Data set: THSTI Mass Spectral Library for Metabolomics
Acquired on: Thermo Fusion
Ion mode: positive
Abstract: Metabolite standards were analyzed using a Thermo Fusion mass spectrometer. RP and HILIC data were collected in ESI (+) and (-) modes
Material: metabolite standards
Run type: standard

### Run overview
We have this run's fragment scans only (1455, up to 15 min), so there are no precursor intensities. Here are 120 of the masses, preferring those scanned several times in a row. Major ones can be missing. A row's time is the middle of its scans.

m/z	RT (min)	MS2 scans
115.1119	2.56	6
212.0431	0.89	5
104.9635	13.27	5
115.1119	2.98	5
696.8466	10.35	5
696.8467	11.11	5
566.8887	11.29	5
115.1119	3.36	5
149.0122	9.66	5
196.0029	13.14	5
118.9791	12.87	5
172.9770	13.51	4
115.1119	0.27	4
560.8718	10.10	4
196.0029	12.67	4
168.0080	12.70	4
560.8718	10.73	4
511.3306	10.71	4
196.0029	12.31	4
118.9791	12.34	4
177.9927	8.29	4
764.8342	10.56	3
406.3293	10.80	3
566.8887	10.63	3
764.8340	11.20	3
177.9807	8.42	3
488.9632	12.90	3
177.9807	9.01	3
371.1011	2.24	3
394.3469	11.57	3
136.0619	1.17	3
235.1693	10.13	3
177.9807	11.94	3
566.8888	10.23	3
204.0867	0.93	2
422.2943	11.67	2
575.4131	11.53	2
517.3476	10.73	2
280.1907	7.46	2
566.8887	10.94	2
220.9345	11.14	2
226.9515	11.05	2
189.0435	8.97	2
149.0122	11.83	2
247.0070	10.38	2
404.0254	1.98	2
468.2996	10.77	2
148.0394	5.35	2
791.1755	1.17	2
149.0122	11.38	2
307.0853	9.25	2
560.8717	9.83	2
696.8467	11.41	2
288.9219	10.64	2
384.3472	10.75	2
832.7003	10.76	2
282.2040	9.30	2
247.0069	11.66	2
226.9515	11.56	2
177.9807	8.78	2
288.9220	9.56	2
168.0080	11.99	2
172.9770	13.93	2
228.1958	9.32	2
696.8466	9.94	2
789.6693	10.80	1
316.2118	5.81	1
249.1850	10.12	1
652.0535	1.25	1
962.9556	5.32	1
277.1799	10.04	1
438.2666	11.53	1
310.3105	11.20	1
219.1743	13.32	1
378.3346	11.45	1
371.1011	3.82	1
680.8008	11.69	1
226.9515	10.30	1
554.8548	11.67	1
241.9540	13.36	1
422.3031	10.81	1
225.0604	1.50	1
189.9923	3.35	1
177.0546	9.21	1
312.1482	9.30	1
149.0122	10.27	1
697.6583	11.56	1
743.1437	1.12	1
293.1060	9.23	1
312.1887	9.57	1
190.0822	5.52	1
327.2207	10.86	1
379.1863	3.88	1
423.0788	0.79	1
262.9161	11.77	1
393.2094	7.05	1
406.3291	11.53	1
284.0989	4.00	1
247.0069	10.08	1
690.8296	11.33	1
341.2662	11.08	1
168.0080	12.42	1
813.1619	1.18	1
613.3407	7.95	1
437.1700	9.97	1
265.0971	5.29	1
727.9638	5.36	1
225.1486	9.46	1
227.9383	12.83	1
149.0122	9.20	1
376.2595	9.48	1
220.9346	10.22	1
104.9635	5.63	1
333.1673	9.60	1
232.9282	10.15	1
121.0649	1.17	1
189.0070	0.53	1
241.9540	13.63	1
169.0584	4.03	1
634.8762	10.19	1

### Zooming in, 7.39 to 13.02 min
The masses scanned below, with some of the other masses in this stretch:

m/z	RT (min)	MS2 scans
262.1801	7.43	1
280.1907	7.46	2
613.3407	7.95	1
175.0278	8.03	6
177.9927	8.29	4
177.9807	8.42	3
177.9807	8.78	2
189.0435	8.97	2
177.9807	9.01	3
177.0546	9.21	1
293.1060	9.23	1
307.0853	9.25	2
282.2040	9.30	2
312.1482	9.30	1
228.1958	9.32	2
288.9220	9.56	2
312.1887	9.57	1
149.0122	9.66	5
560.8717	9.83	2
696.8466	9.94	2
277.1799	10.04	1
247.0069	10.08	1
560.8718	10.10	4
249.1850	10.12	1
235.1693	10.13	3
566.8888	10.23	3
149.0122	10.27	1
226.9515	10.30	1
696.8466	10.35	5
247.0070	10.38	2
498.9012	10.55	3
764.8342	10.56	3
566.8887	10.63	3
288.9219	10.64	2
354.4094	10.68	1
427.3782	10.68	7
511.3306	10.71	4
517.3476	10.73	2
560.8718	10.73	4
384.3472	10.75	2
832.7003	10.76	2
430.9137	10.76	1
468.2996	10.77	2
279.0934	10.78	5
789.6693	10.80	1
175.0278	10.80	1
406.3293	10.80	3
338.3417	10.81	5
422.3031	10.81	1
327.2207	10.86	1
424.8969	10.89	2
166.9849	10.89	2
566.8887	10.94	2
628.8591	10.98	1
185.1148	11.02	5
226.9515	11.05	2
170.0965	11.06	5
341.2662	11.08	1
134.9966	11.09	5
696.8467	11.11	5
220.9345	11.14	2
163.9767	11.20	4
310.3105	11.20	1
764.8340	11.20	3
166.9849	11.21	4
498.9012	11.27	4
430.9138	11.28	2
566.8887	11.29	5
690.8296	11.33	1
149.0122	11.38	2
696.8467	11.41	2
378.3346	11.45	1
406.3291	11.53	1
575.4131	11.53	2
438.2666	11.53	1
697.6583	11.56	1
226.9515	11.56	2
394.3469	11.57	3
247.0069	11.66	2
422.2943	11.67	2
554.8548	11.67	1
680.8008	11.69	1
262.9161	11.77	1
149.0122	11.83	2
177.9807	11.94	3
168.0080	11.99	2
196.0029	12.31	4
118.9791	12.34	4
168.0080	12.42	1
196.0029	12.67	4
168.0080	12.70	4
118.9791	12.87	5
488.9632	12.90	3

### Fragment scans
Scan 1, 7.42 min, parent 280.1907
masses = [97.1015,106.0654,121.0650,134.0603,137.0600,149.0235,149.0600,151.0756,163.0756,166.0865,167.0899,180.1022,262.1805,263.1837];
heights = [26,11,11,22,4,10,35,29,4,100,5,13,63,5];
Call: Likely formula C16H25NO3 ([M+H]+, ion C16H26NO3+).
Fragment ions:
97.1015 C7H13+ (C9H13NO3 lost)
106.0654 C7H8N+ (C9H18O3 lost)
121.0650 C8H9O+ (C8H17NO2 lost)
134.0603 C8H8NO+ (C8H18O2 lost)
149.0235 C8H5O3+
149.0600 C9H9O2+ (C7H17NO lost)
151.0756 C9H11O2+ (C7H15NO lost)
163.0756 C10H11O2+ (C6H15NO lost)
166.0865 C9H12NO2+ (C7H14O lost)
180.1022 C10H14NO2+ (C6H12O lost)
262.1805 C16H24NO2+ (H2O lost)
Ranked candidates for C16H25NO3 [M+H]+:
COc1cc(C(O)CNCC2CCCCC2)ccc1O (in silico), p=10%
other, p=90%

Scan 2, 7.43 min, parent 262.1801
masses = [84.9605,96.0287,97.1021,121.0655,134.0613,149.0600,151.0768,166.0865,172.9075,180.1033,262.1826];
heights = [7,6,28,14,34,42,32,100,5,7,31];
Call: Appears at about the same time as scan 1, and the two masses fit one molecule, C16H25NO3, as [M+H]+ there and [M+H-H2O]+ here. That would make the ion C16H24NO2+.
Fragment ions:
97.1021 C7H13+ (C9H11NO2 lost)
121.0655 C8H9O+ (C8H15NO lost)
149.0600 C9H9O2+ (C7H15N lost)
166.0865 C9H12NO2+ (C7H12 lost)
262.1826 C16H24NO2+ precursor
Ranked candidates for C16H23NO2 [M+H]+:
N-cycloheptyl-4-ethoxybenzamide, CCOc1ccc(C(=O)NC2CCCCCC2)cc1, p=10%
N-cycloheptyl-2-(2-methoxyphenyl)acetamide, COc1ccccc1CC(=O)NC1CCCCCC1, p=3%
other, p=87%

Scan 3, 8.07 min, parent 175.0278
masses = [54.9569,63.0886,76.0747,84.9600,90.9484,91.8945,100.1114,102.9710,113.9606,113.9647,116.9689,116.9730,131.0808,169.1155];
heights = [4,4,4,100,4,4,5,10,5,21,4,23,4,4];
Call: Likely inorganic or metal-containing ion.

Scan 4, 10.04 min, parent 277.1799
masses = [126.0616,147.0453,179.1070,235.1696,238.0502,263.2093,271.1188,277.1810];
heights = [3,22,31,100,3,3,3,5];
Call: Composition C17H25O3+; not identified further.
Fragment ions:
179.1070 C11H15O2+ (C6H10O lost)
235.1696 C15H23O2+ (C2H2O lost)
277.1810 C17H25O3+ precursor

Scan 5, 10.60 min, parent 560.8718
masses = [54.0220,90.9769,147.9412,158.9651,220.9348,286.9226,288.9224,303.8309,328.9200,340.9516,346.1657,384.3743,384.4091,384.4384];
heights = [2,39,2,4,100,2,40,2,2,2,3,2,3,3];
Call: Likely inorganic or metal-containing ion.

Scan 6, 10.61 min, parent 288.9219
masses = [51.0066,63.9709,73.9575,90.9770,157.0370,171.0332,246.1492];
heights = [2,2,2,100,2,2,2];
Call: Likely inorganic or metal-containing ion.

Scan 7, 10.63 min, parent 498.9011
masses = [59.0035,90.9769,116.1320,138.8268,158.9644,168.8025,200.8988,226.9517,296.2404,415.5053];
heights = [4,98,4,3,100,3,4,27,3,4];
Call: Likely salt cluster ion.

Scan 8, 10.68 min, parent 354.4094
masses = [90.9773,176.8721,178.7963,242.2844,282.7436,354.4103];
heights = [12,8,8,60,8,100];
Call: Composition C24H52N+; not identified further. Likely class: Organonitrogen compounds.
Fragment ions:
242.2844 C16H36N+ (C8H16 lost)
354.4103 C24H52N+ precursor

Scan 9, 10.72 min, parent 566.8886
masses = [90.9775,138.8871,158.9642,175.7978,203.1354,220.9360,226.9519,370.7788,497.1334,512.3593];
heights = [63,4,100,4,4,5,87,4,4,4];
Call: Likely salt cluster ion.

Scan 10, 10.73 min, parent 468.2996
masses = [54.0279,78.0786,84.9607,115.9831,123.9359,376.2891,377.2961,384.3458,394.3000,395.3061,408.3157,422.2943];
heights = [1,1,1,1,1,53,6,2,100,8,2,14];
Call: Losses from the precursor: CH2O2 to 422.2943, C2H2O3 to 394.3000. Tentative formulas, best first: C22H46NO7S+, score 0.18. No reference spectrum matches.

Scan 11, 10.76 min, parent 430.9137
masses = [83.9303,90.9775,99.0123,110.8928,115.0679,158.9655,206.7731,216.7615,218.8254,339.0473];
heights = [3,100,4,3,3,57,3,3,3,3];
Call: Likely salt cluster ion.

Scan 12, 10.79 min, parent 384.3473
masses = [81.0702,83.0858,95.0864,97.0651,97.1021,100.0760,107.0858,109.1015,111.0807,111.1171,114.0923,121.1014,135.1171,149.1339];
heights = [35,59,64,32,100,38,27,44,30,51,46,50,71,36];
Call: Likely formula C23H45NO3 ([M+H]+, ion C23H46NO3+).
Fragment ions:
81.0702 C6H9+
83.0858 C6H11+
95.0864 C7H11+
97.0651 C6H9O+
97.1021 C7H13+
100.0760 C5H10NO+
107.0858 C8H11+
109.1015 C8H13+
111.0807 C7H11O+
111.1171 C8H15+
114.0923 C6H12NO+
121.1014 C9H13+
135.1171 C10H15+
Ranked candidates for C23H45NO3 [M+H]+:
23-amino-23-oxotricosanoic acid, NC(=O)CCCCCCCCCCCCCCCCCCCCCC(=O)O, p=14%
other, p=86%

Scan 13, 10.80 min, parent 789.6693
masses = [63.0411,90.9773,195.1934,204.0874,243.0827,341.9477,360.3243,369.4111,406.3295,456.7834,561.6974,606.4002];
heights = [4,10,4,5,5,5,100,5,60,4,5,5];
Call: Comes out with scan 12, and together they fit one molecule, C23H45NO3, as [M+H]+ there and [2M+Na]+ here. The ion is then C46H90N2NaO6+.
Fragment ions:
204.0874 C8H14NO5+
360.3243 C22H43NNaO+
406.3295 C23H45NNaO3+

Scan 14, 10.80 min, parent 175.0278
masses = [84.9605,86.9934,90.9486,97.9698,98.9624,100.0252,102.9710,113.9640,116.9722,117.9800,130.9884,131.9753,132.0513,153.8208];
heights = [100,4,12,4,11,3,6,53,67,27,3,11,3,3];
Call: Likely inorganic or metal-containing ion.

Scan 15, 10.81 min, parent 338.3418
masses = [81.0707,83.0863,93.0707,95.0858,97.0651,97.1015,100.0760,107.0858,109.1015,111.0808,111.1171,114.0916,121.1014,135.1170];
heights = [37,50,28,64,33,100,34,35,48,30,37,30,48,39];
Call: Composition C22H44NO+; not identified further. Likely class: Fatty Acyls. May be an in-source fragment.
Fragment ions:
81.0707 C6H9+
83.0863 C6H11+
93.0707 C7H9+
95.0858 C7H11+
97.0651 C6H9O+
97.1015 C7H13+
100.0760 C5H10NO+
107.0858 C8H11+
109.1015 C8H13+
111.0808 C7H11O+
111.1171 C8H15+
114.0916 C6H12NO+
121.1014 C9H13+
135.1170 C10H15+

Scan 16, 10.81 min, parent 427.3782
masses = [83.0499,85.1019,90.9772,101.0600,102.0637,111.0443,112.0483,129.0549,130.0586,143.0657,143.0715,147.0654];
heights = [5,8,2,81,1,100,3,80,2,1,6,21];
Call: Likely formula C26H50O4 ([M+H]+, ion C26H51O4+).
Fragment ions:
83.0499 C5H7O+
85.1019 C6H13+
101.0600 C5H9O2+
111.0443 C6H7O2+
129.0549 C6H9O3+
147.0654 C6H11O4+
Ranked candidates for C26H50O4 [M+H]+:
bis(8-methylnonyl) hexanedioate, CC(C)CCCCCCCOC(=O)CCCCC(=O)OCCCCCCCC(C)C, p=21%
didecyl hexanedioate, CCCCCCCCCCOC(=O)CCCCC(=O)OCCCCCCCCCC, p=8%
bis(5-methyl-2-propan-2-ylhexyl) hexanedioate, CC(C)CCC(COC(=O)CCCCC(=O)OCC(CCC(C)C)C(C)C)C(C)C, p=3%
other, p=68%

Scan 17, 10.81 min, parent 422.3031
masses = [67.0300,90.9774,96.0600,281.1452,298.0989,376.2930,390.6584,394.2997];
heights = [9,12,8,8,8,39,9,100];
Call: Elutes with scan 12, and together they fit one molecule, C23H45NO3, as [M+H]+ there and [M+K]+ here. The ion is then C23H45KNO3+.

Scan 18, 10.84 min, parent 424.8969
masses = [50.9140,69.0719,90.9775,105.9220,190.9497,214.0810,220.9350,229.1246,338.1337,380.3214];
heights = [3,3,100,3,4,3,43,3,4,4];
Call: Likely inorganic or metal-containing ion. This scan alone may not settle the call.

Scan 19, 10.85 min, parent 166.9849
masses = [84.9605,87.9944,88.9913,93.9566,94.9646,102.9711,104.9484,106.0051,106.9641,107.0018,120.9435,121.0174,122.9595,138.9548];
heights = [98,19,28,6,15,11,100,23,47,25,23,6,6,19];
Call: Likely inorganic or metal-containing ion.

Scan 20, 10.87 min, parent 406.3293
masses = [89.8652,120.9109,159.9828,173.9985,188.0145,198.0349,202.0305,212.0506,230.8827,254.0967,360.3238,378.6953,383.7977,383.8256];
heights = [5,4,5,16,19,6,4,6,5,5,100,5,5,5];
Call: Comes out with scan 12, and the two masses fit one molecule, C23H45NO3, as [M+H]+ there and [M+Na]+ here. That would make the ion C23H45NNaO3+.
Fragment ions:
360.3238 C22H43NNaO+ (CH2O2 lost)
Ranked candidates for C23H45NO3 [M+Na]+:
Serinolamide A, CCCCCCCCCCCCCC=CCCC(=O)N(C)C(CO)COC, p=21%
11-(dodecanoylamino)undecanoic acid, CCCCCCCCCCCC(=O)NCCCCCCCCCCC(=O)O, p=3%
other, p=76%

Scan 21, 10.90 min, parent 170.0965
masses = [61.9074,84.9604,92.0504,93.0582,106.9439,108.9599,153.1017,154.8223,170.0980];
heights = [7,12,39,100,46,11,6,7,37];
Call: Composition C12H12N+; not identified further. Likely class: Benzene and substituted derivatives. This scan alone may not settle the call.
Fragment ions:
92.0504 C6H6N+ (C6H6 lost)
93.0582 C6H7N+•
170.0980 C12H12N+ precursor

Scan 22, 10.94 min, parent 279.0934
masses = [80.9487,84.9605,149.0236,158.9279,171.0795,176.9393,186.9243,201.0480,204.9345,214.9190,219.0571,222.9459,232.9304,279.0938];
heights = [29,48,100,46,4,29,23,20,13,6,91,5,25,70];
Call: Composition C18H16OP+; not identified further. Some main peaks are unassigned, so the spectrum may be mixed.

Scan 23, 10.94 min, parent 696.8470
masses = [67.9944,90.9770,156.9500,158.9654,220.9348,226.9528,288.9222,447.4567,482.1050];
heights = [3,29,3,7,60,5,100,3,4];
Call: Likely inorganic or metal-containing ion.

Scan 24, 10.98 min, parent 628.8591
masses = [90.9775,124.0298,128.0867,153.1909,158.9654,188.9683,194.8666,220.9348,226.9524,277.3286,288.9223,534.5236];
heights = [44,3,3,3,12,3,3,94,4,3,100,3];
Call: Likely inorganic or metal-containing ion.

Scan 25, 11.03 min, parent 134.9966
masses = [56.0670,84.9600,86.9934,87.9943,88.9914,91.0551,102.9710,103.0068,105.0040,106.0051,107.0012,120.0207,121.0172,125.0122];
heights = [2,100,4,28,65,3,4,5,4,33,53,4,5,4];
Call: Probably not a sample metabolite as such: calcium adduct ion, CaC2H7O4+.

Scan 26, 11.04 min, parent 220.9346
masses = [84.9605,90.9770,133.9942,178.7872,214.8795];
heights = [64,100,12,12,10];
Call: Likely inorganic or metal-containing ion.

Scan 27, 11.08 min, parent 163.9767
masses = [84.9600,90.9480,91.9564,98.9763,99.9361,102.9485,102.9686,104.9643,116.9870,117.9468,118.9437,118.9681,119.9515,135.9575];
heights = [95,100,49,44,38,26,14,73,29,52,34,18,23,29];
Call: Likely inorganic or metal-containing ion.

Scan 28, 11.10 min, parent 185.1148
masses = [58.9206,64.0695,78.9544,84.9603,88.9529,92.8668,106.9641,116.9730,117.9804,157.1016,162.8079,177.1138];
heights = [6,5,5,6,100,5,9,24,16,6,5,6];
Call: Likely inorganic or metal-containing ion.

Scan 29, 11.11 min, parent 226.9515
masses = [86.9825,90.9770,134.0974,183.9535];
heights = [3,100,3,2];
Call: Likely salt cluster ion.

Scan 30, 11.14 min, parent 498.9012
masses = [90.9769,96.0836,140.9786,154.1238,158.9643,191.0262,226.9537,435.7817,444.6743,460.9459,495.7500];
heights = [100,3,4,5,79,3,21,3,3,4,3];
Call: Likely salt cluster ion.

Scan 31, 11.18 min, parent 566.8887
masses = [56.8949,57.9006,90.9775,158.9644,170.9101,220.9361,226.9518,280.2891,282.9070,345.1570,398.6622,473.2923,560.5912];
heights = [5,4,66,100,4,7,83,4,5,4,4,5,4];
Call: Likely salt cluster ion.

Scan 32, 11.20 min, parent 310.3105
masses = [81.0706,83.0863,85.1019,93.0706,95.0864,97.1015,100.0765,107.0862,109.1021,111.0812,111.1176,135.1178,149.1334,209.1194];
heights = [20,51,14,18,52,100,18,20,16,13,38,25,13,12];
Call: Likely the lipid FA 20:1 amide (C20H39NO, [M+H]+).
Fragment ions:
81.0706 C6H9+
83.0863 C6H11+
85.1019 C6H13+
93.0706 C7H9+
95.0864 C7H11+
97.1015 C7H13+
100.0765 C5H10NO+
107.0862 C8H11+
109.1021 C8H13+
111.0812 C7H11O+ (C13H29N lost)
111.1176 C8H15+ (C12H25NO lost)
135.1178 C10H15+
149.1334 C11H17+

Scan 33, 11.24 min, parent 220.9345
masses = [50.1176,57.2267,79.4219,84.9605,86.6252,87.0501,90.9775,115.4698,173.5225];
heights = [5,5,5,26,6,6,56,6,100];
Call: Likely inorganic or metal-containing ion. This scan alone may not settle the call.

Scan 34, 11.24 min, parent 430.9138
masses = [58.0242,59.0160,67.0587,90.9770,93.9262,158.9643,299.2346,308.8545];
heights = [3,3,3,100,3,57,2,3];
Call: Likely salt cluster ion.

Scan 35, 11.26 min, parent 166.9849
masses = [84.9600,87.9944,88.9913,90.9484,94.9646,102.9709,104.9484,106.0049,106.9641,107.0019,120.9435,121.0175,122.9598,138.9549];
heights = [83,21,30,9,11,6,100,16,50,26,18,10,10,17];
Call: Likely inorganic or metal-containing ion.

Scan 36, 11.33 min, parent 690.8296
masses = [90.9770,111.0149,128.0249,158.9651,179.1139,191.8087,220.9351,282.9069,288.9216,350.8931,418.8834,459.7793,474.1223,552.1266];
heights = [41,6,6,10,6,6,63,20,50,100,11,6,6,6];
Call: Likely inorganic or metal-containing ion.

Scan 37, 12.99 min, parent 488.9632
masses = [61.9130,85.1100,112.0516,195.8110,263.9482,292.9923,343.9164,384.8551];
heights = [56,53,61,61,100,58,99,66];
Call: Likely inorganic or metal-containing ion.

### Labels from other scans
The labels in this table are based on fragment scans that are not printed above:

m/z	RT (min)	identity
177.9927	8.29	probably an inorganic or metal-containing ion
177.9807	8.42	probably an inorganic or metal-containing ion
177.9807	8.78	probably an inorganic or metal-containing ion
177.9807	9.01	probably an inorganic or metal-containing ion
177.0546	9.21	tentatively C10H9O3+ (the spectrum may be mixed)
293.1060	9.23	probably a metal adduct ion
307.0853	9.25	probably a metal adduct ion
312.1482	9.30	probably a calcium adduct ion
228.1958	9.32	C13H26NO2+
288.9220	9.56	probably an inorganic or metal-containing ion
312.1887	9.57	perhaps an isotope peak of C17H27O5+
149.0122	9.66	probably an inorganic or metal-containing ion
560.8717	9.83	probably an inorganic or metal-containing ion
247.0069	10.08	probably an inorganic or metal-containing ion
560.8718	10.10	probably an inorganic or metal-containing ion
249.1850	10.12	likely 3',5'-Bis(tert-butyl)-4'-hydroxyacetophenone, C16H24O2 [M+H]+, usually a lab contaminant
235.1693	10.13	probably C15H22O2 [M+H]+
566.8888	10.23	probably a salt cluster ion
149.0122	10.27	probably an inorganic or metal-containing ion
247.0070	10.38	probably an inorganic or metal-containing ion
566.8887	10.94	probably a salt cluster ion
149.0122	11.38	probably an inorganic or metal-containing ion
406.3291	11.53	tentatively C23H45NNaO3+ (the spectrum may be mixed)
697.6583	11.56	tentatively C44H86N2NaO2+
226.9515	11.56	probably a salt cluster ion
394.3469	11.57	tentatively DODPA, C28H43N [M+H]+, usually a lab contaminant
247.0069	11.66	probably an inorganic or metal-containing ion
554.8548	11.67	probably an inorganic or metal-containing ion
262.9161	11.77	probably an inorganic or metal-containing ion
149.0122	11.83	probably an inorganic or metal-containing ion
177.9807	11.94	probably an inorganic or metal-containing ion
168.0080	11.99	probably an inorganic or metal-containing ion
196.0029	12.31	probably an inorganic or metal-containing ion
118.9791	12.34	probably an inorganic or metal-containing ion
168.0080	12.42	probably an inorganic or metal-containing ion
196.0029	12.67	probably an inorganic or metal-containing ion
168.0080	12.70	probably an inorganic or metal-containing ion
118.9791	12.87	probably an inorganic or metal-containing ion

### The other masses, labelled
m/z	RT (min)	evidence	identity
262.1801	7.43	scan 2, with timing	probably [M+H-H2O]+ of the molecule that gives 280.1907 (C16H25NO3)
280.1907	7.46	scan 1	probably C16H25NO3 [M+H]+
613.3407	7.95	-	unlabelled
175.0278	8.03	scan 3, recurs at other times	probably an inorganic or metal-containing ion (perhaps background, or a peak's tail)
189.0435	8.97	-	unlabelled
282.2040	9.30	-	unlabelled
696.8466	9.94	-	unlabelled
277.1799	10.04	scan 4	C17H25O3+
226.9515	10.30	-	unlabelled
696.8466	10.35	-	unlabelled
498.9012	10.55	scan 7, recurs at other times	probably a salt cluster ion (perhaps background, or a peak's tail)
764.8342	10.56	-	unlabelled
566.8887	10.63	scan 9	probably a salt cluster ion
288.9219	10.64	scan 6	probably an inorganic or metal-containing ion
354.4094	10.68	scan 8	C24H52N+
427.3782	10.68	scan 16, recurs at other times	probably C26H50O4 [M+H]+ (perhaps background, or a peak's tail)
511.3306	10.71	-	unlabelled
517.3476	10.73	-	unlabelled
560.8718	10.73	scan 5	probably an inorganic or metal-containing ion
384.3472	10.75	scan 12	probably C23H45NO3 [M+H]+
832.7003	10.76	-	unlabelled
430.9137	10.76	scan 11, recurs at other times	probably a salt cluster ion (perhaps background, or a peak's tail)
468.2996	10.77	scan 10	unlabelled
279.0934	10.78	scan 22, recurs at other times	probably C18H16OP+ (the spectrum may be mixed) (perhaps background, or a peak's tail)
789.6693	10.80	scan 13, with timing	probably [2M+Na]+ of the molecule that gives 384.3472 (C23H45NO3)
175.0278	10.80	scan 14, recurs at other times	probably an inorganic or metal-containing ion (perhaps background, or a peak's tail)
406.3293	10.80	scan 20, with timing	probably [M+Na]+ of the molecule that gives 384.3472 (C23H45NO3)
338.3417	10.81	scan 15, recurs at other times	C22H44NO+ (perhaps background, or a peak's tail)
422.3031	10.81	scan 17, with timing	probably [M+K]+ of the molecule that gives 384.3472 (C23H45NO3)
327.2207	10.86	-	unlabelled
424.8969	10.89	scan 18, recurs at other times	probably an inorganic or metal-containing ion (perhaps background, or a peak's tail)
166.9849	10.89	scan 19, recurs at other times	probably an inorganic or metal-containing ion (perhaps background, or a peak's tail)
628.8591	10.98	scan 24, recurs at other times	probably an inorganic or metal-containing ion (perhaps background, or a peak's tail)
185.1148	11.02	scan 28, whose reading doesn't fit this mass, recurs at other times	unlabelled (perhaps background, or a peak's tail)
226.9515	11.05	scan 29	probably a salt cluster ion
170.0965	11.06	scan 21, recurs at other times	probably C12H12N+ (perhaps background, or a peak's tail)
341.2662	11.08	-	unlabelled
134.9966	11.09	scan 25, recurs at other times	probably a calcium adduct ion (perhaps background, or a peak's tail)
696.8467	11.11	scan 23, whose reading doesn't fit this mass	unlabelled
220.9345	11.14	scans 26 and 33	probably an inorganic or metal-containing ion
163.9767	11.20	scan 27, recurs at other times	probably an inorganic or metal-containing ion (perhaps background, or a peak's tail)
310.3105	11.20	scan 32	likely FA 20:1 amide, C20H39NO [M+H]+
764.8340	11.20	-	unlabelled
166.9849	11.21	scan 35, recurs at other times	probably an inorganic or metal-containing ion (perhaps background, or a peak's tail)
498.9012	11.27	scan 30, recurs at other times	probably a salt cluster ion (perhaps background, or a peak's tail)
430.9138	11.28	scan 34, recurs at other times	probably a salt cluster ion (perhaps background, or a peak's tail)
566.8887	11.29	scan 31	probably a salt cluster ion
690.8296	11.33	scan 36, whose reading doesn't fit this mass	unlabelled
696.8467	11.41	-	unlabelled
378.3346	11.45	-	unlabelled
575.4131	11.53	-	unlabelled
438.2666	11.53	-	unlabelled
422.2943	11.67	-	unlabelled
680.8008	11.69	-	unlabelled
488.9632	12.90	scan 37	probably an inorganic or metal-containing ion

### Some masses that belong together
- At 7.46 min, 2 masses probably come from one molecule, C16H25NO3: 280.1907 [M+H]+ and 262.1801 [M+H-H2O]+.
- At 10.75 min, 4 masses probably come from one molecule, C23H45NO3: 384.3472 [M+H]+, 406.3293 [M+Na]+, 422.3031 [M+K]+ and 789.6693 [2M+Na]+.